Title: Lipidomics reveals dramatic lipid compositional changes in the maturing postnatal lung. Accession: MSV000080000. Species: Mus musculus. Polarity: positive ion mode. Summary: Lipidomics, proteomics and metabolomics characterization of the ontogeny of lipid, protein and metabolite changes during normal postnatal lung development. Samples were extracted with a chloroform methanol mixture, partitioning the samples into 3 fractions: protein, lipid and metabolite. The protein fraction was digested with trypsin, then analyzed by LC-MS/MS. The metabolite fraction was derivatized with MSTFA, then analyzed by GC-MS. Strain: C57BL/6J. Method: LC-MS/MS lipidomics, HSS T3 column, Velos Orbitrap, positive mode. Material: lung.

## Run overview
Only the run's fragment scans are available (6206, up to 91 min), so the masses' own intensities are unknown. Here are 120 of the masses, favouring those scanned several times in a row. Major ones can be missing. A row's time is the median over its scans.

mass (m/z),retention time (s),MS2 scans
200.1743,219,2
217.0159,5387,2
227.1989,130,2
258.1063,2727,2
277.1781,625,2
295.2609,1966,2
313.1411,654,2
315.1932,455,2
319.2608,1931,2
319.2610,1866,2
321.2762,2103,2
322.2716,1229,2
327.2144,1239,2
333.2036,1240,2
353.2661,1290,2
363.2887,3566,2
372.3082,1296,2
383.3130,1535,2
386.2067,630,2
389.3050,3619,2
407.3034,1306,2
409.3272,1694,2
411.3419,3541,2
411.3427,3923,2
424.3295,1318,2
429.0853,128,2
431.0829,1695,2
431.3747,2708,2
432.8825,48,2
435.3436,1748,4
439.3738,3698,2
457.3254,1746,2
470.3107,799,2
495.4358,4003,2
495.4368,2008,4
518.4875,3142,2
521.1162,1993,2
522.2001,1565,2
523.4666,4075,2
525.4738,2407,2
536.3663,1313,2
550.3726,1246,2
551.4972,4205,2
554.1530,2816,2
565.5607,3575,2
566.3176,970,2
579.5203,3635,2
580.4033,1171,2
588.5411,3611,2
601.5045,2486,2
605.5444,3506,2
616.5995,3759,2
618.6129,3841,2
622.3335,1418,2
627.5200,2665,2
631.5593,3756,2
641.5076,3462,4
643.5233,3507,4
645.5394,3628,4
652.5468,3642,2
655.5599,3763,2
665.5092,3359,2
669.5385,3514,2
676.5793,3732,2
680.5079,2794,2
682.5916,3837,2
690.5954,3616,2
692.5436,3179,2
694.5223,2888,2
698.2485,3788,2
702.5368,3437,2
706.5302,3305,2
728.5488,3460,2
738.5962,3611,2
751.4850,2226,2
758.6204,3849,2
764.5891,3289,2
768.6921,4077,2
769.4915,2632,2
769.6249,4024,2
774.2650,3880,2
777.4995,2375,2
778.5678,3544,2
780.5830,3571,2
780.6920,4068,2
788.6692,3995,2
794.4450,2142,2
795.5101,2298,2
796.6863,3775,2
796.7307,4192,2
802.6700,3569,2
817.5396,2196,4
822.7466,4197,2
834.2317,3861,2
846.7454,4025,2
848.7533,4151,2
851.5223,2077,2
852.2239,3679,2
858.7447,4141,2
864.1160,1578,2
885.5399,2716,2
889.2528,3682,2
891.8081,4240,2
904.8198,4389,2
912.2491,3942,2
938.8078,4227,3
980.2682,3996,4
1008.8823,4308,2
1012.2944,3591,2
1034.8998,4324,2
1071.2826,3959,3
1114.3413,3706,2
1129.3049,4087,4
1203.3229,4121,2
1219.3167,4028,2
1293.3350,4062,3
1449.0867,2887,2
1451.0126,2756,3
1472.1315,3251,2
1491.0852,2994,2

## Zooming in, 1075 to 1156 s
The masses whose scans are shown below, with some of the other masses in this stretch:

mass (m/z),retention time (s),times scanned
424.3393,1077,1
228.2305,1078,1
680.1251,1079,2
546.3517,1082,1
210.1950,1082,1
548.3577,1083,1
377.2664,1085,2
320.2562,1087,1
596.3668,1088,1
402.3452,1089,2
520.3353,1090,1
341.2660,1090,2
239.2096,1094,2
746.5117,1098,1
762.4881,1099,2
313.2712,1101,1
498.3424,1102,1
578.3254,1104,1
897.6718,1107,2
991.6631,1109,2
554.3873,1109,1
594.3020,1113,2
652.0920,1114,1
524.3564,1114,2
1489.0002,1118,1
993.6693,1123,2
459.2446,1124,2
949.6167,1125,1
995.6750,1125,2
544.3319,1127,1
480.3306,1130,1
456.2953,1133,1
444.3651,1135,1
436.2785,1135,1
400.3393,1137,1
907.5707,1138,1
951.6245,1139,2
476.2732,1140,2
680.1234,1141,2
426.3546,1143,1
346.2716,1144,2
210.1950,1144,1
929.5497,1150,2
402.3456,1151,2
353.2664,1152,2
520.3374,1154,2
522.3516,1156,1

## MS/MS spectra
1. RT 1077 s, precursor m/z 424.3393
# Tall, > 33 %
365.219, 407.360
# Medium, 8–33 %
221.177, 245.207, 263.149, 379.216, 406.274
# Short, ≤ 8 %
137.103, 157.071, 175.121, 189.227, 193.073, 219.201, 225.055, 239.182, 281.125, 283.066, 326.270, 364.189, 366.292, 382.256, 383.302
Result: Ion formula probably C25H46NO4+. A better scan would help confirm this. Much of the strong signal is not assigned to this ion.

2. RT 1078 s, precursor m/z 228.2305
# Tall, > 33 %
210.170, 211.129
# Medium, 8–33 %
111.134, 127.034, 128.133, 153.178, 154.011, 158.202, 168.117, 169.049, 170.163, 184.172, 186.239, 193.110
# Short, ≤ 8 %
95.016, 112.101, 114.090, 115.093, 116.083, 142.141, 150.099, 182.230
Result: Ion formula probably C14H30NO+. Much of the strong signal is not assigned to this ion.

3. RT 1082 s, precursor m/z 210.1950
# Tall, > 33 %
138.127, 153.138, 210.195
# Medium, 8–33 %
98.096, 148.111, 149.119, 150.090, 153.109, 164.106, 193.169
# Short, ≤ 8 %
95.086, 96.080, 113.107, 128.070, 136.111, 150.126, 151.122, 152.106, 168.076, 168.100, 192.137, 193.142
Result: C12H24N3+; most likely C12H23N3 as [M+H]+. No structure assigned.
Assigned peaks: 210.195 C12H24N3+ precursor; 193.169 C12H21N2+ loss of NH3; 153.138 C9H17N2+ loss of C3H7N; 150.126 C10H16N+ loss of C2H8N2; 149.119 C10H15N+•; 138.127 C9H16N+ loss of C3H8N2; 113.107 C6H13N2+ loss of C6H11N; 98.096 C6H12N+; 96.080 C6H10N+

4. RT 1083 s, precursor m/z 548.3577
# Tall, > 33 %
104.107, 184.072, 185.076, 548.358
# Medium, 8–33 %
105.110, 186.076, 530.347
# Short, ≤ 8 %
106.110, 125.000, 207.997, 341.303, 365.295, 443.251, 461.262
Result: A weak lead: LPC 20:3, C28H52NO7P, [M+H]+. The selected precursor is its M+2 isotope peak.

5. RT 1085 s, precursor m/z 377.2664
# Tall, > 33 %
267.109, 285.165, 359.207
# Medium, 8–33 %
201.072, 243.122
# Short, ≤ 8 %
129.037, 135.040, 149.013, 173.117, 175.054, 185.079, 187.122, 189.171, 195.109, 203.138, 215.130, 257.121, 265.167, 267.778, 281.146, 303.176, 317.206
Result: Composition C23H37O4+; not identified further. A better scan would help confirm this. Much of the strong signal is not assigned to this ion.

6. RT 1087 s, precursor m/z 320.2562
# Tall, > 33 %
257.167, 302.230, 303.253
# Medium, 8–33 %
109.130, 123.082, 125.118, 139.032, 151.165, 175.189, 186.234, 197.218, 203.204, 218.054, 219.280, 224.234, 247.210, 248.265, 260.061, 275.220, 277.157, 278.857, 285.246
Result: Ion formula probably C20H34NO2+. Much of the strong signal is not assigned to this ion.

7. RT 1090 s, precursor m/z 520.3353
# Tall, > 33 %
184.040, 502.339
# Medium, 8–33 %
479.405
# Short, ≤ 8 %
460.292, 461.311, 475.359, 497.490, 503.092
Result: Composition C26H51NO7P+; not identified further. A better scan would help confirm this. Much of the strong signal is not assigned to this ion.

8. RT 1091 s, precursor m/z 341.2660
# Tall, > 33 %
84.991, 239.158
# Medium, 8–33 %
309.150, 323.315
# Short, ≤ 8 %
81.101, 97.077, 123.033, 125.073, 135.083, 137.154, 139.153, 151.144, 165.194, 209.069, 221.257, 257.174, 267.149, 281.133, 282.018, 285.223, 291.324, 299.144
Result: Composition C20H37O4+; not identified further. A better scan would help confirm this. Much of the strong signal is not assigned to this ion.

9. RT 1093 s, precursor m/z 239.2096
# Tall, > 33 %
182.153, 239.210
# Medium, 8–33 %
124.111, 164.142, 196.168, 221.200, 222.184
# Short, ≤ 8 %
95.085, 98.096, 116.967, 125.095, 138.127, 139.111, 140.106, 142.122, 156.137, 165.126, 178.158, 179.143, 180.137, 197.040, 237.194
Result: C14H27N2O+; most likely C14H26N2O as [M+H]+. No structure assigned.
Assigned peaks: 239.210 C14H27N2O+ precursor; 222.184 C14H24NO+ loss of NH3; 221.200 C14H25N2+ loss of H2O; 196.168 C12H22NO+ loss of C2H5N; 182.153 C11H20NO+ loss of C3H7N; 178.158 C12H20N+ loss of C2H7NO; 164.142 C11H18N+ loss of C3H9NO; 139.111 C9H15O+; 138.127 C9H16N+; 125.095 C8H13O+; 124.111 C8H14N+; 98.096 C6H12N+

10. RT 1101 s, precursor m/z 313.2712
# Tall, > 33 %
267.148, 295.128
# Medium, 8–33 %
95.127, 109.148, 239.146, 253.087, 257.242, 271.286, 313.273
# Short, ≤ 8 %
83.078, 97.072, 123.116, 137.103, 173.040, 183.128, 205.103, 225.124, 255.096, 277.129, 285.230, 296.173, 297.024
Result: Composition C19H37O3+; not identified further. A better scan would help confirm this. Much of the strong signal is not assigned to this ion.

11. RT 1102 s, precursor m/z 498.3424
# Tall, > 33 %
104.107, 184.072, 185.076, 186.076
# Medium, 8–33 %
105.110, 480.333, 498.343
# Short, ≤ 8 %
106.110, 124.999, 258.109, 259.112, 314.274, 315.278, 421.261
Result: Ion formula probably C24H51NO7P+. The selected precursor is its M+2 isotope peak.

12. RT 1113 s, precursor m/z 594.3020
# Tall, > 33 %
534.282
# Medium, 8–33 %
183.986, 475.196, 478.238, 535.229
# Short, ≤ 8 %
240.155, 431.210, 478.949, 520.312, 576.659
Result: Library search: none. No formula scored well. Mass differences fit C3H9N to 535.229, C2H4O2 to 534.282.

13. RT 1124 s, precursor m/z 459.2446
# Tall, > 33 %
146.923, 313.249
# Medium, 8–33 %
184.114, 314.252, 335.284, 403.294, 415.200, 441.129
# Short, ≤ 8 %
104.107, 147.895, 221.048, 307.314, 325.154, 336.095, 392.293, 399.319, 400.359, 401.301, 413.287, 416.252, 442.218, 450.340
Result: Ion formula probably C21H41NaO7P+. A better scan would help confirm this.

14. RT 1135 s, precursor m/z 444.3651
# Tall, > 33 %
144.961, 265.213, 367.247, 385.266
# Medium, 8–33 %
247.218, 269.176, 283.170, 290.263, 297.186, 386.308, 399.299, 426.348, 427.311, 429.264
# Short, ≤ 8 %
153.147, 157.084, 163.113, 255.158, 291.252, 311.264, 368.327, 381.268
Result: Ion formula probably C25H50NO5+. A better scan would help confirm this.

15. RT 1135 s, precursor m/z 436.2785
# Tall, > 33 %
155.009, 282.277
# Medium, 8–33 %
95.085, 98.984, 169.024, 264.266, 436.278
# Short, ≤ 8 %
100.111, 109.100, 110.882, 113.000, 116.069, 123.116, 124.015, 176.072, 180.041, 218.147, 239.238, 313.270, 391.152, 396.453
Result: A weak lead: LPE O-16:2, C21H42NO6P, [M+H]+.
Assigned peaks: 436.278 C21H43NO6P+ precursor; 282.277 C18H36NO+; 264.266 C18H34N+; 180.041 C5H11NO4P+; 169.024 C4H10O5P+; 155.009 C3H8O5P+; 124.015 C2H7NO3P+; 113.000 CH6O4P+; 109.100 C8H13+; 100.111 C6H14N+; 98.984 H4O4P+; 95.085 C7H11+

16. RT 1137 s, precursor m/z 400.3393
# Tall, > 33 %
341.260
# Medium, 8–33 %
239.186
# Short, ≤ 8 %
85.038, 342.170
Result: Ion formula probably C23H46NO4+. A better scan would help confirm this. Much of the strong signal is not assigned to this ion.

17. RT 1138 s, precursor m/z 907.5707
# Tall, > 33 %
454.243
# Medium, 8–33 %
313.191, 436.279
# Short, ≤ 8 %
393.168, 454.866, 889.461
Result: Composition C42H89N2O14P2+; not identified further. A better scan would help confirm this.
Assigned peaks: 436.279 C21H43NO6P+

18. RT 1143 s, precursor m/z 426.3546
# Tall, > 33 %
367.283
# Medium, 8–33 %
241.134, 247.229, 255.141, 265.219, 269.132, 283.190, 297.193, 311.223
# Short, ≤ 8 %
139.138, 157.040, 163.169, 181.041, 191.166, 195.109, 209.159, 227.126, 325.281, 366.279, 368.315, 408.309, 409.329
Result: Ion formula probably C25H48NO4+.
Assigned peaks: 368.315 C22H42NO3+ loss of C3H6O; 367.283 C22H39O4+ loss of C3H9N; 247.229 C17H29N+•; 227.126 C12H19O4+

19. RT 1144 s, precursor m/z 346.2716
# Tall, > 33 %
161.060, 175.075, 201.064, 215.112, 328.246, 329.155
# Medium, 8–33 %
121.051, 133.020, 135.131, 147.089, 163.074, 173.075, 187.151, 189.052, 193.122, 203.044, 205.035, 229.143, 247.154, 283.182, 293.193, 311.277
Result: Ion formula probably C22H36NO2+. Much of the strong signal is not assigned to this ion.

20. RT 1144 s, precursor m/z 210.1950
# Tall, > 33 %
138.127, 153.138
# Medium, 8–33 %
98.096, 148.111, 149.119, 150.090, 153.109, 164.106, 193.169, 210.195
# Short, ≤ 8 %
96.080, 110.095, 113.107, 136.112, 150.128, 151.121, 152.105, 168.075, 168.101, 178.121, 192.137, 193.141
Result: C12H24N3+; most likely C12H23N3 as [M+H]+. No structure assigned.
Assigned peaks: 210.195 C12H24N3+ precursor; 193.169 C12H21N2+ loss of NH3; 153.138 C9H17N2+ loss of C3H7N; 149.119 C10H15N+•; 138.127 C9H16N+ loss of C3H8N2; 113.107 C6H13N2+ loss of C6H11N; 98.096 C6H12N+; 96.080 C6H10N+

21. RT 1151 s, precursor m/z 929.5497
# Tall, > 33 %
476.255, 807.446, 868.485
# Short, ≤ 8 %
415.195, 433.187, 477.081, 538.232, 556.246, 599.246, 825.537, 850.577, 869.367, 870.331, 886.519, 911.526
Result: Ion formula probably C42H88N2NaO14P2+. Another ion of the same compound would help confirm this.

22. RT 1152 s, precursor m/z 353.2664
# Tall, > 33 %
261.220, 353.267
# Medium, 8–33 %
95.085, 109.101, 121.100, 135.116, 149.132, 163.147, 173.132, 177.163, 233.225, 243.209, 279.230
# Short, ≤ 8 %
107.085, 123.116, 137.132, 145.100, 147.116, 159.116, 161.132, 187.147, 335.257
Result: A weak lead: MG 18:3, C21H36O4, [M+H]+.
Assigned peaks: 353.267 C21H37O4+ precursor; 335.257 C21H35O3+ loss of H2O; 279.230 C18H31O2+ loss of C3H6O2; 261.220 C18H29O+ loss of C3H8O3; 243.209 C18H27+; 233.225 C17H29+; 187.147 C14H19+; 177.163 C13H21+; 173.132 C13H17+; 163.147 C12H19+; 161.132 C12H17+; 159.116 C12H15+; 149.132 C11H17+; 147.116 C11H15+; 145.100 C11H13+; 137.132 C10H17+; 135.116 C10H15+; 123.116 C9H15+; 121.100 C9H13+; 109.101 C8H13+; 107.085 C8H11+; 95.085 C7H11+

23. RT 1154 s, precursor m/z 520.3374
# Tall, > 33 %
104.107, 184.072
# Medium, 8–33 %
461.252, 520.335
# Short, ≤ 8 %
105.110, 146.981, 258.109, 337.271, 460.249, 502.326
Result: LPC 18:2, C26H50NO7P, [M+H]+; lysophosphatidylcholine by its class-specific fragments. Double-bond position and branching are not determined.
Assigned peaks: 520.335 C26H51NO7P+ precursor; 502.326 C26H49NO6P+ loss of H2O; 184.072 C5H15NO4P+; 104.107 C5H14NO+

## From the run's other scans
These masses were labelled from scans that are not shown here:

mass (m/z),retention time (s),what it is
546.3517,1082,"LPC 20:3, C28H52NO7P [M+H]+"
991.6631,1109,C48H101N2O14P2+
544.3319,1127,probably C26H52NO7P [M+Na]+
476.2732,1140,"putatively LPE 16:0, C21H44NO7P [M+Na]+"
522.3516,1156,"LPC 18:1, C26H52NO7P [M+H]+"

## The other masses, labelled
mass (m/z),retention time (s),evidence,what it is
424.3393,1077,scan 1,tentatively C25H46NO4+ (the spectrum may be mixed)
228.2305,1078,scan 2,tentatively C14H30NO+ (the spectrum may be mixed)
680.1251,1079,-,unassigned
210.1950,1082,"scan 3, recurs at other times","probably C12H23N3 [M+H]+ (perhaps background, or a peak's tail)"
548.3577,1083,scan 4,perhaps an isotope peak of C28H53NO7P+
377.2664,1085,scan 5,probably C23H37O4+ (the spectrum may be mixed)
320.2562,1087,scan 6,tentatively C20H34NO2+ (the spectrum may be mixed)
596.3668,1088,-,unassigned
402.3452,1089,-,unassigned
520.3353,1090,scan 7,probably C26H51NO7P+ (the spectrum may be mixed)
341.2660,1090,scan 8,probably C20H37O4+ (the spectrum may be mixed)
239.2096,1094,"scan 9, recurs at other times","probably C14H26N2O [M+H]+ (perhaps background, or a peak's tail)"
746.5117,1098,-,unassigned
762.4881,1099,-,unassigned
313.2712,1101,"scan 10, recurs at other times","probably C19H37O3+ (the spectrum may be mixed) (perhaps background, or a peak's tail)"
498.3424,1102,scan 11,perhaps an isotope peak of C24H51NO7P+
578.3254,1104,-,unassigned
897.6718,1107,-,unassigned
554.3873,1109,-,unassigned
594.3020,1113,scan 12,unassigned
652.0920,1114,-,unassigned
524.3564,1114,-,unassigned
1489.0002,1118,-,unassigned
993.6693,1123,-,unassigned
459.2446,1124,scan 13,tentatively C21H41NaO7P+
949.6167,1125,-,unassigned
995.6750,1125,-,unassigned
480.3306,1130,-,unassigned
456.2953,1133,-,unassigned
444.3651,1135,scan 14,tentatively C25H50NO5+
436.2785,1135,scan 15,"tentatively LPE O-16:2, C21H42NO6P [M+H]+"
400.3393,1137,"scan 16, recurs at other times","tentatively C23H46NO4+ (the spectrum may be mixed) (perhaps background, or a peak's tail)"
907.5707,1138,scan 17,probably C42H89N2O14P2+
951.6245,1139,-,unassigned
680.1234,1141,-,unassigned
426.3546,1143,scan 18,tentatively C25H48NO4+
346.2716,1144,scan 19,tentatively C22H36NO2+ (the spectrum may be mixed)
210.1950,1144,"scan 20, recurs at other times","probably C12H23N3 [M+H]+ (perhaps background, or a peak's tail)"
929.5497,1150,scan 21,tentatively C42H88N2NaO14P2+
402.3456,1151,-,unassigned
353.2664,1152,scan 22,"tentatively MG 18:3, C21H36O4 [M+H]+"
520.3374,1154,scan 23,"LPC 18:2, C26H50NO7P [M+H]+"